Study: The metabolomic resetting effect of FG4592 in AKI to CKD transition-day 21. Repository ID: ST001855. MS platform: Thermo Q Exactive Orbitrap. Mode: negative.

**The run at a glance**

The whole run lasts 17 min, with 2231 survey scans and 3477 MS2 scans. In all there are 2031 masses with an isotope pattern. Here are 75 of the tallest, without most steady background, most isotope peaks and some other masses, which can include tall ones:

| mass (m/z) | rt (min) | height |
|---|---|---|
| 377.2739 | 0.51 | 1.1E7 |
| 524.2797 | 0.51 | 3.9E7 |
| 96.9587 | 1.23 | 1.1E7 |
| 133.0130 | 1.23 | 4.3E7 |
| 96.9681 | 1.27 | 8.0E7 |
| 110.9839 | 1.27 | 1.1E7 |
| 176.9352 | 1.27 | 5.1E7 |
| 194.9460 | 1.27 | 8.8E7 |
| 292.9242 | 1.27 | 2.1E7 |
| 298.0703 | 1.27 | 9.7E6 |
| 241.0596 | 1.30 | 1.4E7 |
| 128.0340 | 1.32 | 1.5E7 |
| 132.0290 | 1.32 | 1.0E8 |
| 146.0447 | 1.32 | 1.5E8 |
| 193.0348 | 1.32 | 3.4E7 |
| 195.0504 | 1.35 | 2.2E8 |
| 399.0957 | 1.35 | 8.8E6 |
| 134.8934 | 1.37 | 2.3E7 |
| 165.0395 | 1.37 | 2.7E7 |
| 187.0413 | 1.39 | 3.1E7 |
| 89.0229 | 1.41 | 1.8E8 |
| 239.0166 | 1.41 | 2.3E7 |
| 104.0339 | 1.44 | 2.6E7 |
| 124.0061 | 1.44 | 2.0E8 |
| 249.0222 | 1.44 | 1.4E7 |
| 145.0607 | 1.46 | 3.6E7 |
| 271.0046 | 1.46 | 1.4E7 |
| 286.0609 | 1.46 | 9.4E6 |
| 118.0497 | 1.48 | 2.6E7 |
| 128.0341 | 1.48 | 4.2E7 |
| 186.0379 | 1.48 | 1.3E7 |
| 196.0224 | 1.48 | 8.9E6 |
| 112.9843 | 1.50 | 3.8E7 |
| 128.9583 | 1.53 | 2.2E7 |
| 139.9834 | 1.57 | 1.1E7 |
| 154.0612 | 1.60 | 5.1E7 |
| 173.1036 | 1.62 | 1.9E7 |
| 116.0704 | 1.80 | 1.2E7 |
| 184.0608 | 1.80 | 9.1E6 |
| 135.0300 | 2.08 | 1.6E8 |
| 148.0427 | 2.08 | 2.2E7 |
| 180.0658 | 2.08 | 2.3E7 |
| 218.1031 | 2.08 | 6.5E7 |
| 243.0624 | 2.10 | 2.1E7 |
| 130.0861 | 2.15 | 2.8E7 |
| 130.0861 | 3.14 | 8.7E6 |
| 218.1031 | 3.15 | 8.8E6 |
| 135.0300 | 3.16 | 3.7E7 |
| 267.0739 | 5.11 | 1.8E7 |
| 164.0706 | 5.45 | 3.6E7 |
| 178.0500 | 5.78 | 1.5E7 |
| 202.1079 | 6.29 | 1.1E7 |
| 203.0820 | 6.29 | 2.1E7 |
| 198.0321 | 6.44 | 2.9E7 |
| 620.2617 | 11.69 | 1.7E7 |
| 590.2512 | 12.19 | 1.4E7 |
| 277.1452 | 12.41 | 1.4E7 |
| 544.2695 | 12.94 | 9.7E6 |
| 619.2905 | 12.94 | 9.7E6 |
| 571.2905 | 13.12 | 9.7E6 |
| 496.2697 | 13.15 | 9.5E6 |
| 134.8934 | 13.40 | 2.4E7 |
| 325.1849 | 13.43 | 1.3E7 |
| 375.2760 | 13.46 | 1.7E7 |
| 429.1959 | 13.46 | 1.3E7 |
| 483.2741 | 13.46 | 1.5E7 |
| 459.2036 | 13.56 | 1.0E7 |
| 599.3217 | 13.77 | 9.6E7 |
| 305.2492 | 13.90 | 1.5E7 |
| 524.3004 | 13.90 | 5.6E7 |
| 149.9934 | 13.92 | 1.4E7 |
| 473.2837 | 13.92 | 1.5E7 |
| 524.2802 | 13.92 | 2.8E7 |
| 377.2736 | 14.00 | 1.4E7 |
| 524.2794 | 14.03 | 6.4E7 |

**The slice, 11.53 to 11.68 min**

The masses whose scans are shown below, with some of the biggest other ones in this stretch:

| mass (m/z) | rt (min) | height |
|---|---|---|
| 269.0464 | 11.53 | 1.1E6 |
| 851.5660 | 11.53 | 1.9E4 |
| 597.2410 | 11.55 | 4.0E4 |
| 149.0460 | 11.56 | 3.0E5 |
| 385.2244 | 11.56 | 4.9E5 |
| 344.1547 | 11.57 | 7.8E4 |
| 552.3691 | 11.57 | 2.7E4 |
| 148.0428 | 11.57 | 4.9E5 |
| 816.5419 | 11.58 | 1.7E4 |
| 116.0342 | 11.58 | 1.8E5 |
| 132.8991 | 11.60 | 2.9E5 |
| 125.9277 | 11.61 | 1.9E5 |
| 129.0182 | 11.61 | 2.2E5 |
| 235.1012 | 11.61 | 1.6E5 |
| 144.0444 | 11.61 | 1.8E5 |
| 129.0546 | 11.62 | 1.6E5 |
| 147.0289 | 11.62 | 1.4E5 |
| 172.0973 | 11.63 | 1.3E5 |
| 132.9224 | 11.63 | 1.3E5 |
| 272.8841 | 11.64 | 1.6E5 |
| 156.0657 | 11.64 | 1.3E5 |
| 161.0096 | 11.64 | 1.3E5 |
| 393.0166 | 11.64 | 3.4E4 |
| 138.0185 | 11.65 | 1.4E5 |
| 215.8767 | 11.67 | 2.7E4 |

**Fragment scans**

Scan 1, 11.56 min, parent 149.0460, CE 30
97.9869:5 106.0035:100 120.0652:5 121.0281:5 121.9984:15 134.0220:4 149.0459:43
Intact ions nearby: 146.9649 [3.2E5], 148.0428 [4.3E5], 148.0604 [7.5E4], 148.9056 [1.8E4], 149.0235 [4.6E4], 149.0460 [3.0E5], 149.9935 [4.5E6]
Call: Ranked ion formulas (unconfirmed): C6H5N4O-, score 0.85.

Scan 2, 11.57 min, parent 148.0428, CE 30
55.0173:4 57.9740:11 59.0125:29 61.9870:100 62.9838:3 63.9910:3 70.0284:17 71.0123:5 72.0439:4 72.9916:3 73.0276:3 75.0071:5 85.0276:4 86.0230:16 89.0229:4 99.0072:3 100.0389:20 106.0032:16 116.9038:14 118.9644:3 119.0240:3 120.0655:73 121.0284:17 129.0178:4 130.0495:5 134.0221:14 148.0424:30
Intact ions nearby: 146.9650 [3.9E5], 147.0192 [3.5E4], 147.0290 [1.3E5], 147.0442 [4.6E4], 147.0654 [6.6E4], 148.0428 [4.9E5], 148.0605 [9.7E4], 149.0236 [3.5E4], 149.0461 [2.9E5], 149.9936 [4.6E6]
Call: Losses from the precursor: CH4S to 100.0389. Fragments with one fitting formula: 86.0230 C3H4NO2-, 71.0123 C3H3O2-, 70.0284 C3H4NO-, 59.0125 C2H3O2-.

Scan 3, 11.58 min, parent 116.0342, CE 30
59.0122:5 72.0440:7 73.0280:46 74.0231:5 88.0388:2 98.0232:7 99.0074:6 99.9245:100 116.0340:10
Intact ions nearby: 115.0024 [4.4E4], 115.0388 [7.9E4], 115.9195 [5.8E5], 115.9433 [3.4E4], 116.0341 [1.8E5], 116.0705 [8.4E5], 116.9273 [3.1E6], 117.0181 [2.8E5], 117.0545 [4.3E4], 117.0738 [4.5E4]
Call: Likely formula C4H7NO3 ([M-H]-, ion C4H6NO3-). The spectrum may be mixed.

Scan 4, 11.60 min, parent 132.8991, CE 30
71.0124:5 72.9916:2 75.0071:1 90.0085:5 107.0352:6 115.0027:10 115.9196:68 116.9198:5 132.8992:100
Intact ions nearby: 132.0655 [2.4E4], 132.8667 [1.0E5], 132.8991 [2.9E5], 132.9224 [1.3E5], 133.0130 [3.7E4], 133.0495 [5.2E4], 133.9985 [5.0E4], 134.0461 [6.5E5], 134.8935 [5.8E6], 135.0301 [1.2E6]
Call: Not annotated. The spectrum may be mixed.

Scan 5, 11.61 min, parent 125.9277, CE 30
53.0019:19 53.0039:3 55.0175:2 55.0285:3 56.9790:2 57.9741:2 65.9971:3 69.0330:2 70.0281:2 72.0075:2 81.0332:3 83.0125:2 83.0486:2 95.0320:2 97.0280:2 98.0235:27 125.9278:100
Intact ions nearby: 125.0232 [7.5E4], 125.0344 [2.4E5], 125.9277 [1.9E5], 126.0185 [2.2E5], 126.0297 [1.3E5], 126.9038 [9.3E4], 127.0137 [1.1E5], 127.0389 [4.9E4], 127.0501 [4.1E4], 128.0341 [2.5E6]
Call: No annotation. The spectrum may be mixed.

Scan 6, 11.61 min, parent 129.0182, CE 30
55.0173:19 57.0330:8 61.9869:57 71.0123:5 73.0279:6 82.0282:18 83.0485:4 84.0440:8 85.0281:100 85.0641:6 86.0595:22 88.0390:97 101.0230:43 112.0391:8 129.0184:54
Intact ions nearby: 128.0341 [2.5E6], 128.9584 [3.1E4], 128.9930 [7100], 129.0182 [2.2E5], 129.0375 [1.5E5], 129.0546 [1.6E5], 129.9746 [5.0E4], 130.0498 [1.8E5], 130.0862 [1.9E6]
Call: Losses from the precursor: CO to 101.0230, CO2 to 85.0281. Fragments with one fitting formula: 73.0279 C3H5O2-, 57.0330 C3H5O-, 55.0173 C3H3O-. The spectrum may be mixed.

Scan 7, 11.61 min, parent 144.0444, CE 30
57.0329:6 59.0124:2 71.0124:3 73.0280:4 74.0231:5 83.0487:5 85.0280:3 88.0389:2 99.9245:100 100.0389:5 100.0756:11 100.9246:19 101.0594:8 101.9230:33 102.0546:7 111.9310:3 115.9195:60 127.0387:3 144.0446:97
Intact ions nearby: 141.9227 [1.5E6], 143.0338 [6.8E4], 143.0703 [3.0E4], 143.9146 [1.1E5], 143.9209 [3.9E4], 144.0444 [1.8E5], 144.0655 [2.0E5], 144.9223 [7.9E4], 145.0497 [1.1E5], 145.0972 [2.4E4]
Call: No confident match or formula. The spectrum may be mixed.

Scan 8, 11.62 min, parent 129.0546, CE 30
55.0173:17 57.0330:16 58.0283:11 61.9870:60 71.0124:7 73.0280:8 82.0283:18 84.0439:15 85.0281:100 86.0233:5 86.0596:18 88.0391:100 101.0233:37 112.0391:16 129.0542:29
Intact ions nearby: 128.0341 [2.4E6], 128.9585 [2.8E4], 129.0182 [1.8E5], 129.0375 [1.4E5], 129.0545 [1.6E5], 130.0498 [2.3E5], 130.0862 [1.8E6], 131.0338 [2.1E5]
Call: Losses from the precursor: C2H4 to 101.0233. Fragments with one fitting formula: 88.0391 C3H6NO2-, 86.0233 C3H4NO2-, 73.0280 C3H5O2-, 71.0124 C3H3O2-, 58.0283 C2H4NO-, 57.0330 C3H5O-, 55.0173 C3H3O-. The spectrum may be mixed.

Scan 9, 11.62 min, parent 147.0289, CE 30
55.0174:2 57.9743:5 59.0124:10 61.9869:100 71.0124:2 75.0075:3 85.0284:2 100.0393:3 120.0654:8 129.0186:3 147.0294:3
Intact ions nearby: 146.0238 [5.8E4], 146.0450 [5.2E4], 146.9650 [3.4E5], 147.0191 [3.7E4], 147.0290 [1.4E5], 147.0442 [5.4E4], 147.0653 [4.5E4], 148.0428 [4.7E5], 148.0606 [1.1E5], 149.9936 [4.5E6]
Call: Fragments with one fitting formula: 59.0124 C2H3O2-. The spectrum may be mixed.

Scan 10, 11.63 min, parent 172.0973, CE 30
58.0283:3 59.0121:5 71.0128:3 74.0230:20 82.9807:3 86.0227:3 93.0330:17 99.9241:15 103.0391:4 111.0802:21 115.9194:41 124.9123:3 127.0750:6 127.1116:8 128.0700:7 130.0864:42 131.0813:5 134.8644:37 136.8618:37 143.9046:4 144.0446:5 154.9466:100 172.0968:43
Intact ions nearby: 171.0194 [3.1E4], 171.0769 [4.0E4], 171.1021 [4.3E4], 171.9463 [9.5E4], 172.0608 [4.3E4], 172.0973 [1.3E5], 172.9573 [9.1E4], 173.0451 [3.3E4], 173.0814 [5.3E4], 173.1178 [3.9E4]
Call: Likely formula C8H15NO3 ([M-H]-, ion C8H14NO3-). The spectrum may be mixed.

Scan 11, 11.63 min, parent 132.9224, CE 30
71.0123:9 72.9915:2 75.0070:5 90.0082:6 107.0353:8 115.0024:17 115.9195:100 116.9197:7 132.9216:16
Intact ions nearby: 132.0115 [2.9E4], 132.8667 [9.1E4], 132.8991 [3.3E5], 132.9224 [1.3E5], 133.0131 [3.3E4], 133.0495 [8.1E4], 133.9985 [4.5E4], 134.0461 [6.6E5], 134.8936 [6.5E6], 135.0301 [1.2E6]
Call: No confident match or formula. The spectrum may be mixed.

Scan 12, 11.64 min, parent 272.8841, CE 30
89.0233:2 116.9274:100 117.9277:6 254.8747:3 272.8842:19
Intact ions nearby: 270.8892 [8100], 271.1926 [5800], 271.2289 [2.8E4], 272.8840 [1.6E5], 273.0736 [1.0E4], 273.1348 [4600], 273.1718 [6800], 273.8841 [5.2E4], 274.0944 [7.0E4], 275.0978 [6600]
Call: Reads as inorganic or metal-containing ion.

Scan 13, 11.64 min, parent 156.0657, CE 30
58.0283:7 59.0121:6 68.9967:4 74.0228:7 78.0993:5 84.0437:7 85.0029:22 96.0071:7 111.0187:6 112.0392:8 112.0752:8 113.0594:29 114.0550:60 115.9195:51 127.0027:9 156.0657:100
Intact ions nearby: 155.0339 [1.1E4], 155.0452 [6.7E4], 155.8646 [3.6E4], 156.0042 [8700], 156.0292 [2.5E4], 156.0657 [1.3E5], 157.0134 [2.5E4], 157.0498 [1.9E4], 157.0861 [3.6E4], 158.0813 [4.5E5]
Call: Best ion formula, uncertain: C7H10NO3-.
Annotated peaks:
- 58.0283 C2H4NO-
- 59.0121 C2H3O2-
- 68.9967 C3HO2-
- 74.0228 C2H4NO2-
- 84.0437 C4H6NO-
- 96.0071 C4H2NO2-
- 112.0392 C5H6NO2-
- 112.0752 C6H10NO-
- 113.0594 C6H9O2-
- 114.0550 C5H8NO2-
- 156.0657 precursor

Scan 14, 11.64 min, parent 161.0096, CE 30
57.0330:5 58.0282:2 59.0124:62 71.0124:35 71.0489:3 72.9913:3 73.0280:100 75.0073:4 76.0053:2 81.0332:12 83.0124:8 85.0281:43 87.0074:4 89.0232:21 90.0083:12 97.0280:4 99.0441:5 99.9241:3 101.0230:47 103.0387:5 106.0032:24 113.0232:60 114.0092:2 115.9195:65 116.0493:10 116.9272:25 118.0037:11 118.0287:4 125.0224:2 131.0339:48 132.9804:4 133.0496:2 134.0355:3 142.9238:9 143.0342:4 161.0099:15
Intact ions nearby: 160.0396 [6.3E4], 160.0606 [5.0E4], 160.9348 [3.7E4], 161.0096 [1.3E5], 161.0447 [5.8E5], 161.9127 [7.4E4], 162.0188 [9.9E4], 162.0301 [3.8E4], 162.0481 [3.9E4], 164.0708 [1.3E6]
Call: Fragments with one fitting formula: 89.0232 C3H5O3-, 73.0280 C3H5O2-, 71.0124 C3H3O2-, 59.0124 C2H3O2-. The spectrum may be mixed.

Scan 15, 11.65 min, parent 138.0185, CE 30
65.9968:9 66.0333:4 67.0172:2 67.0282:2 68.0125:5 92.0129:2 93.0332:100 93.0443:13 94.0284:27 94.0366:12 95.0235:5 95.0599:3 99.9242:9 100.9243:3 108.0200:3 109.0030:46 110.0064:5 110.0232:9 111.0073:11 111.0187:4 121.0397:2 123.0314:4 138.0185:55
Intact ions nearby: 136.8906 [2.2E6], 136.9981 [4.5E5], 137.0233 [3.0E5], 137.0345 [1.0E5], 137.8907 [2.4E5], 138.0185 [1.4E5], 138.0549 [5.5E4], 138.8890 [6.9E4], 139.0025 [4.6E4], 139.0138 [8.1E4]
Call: Likely formula C6H5NO3 ([M-H]-, ion C6H4NO3-). The spectrum may be mixed.

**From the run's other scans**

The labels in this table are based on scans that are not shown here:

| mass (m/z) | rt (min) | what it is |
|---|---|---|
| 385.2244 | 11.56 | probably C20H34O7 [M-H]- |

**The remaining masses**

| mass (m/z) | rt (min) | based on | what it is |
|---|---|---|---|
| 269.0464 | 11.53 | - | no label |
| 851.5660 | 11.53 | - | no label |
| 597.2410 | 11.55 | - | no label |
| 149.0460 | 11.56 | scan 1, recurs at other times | no label (perhaps background, or a peak's tail) |
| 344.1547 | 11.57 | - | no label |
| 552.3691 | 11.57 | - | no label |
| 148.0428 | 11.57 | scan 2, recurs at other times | no label (perhaps background, or a peak's tail) |
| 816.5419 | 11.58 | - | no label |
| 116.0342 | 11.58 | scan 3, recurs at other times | probably C4H7NO3 [M-H]- (the spectrum may be mixed) (perhaps background, or a peak's tail) |
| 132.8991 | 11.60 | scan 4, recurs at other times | no label (perhaps background, or a peak's tail) |
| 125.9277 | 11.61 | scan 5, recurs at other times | no label (perhaps background, or a peak's tail) |
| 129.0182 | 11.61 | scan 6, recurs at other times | no label (perhaps background, or a peak's tail) |
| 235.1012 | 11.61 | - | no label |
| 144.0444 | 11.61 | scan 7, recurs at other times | no label (perhaps background, or a peak's tail) |
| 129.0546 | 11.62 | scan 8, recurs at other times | no label (perhaps background, or a peak's tail) |
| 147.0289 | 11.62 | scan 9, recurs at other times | no label (perhaps background, or a peak's tail) |
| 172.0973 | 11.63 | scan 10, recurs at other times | probably C8H15NO3 [M-H]- (the spectrum may be mixed) (perhaps background, or a peak's tail) |
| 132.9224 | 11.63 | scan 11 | no label |
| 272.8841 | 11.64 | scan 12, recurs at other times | probably an inorganic or metal-containing ion (perhaps background, or a peak's tail) |
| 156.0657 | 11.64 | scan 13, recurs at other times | tentatively C7H10NO3- (perhaps background, or a peak's tail) |
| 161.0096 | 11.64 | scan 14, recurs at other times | no label (perhaps background, or a peak's tail) |
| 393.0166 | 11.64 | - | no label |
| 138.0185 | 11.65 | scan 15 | probably C6H5NO3 [M-H]- (the spectrum may be mixed) |
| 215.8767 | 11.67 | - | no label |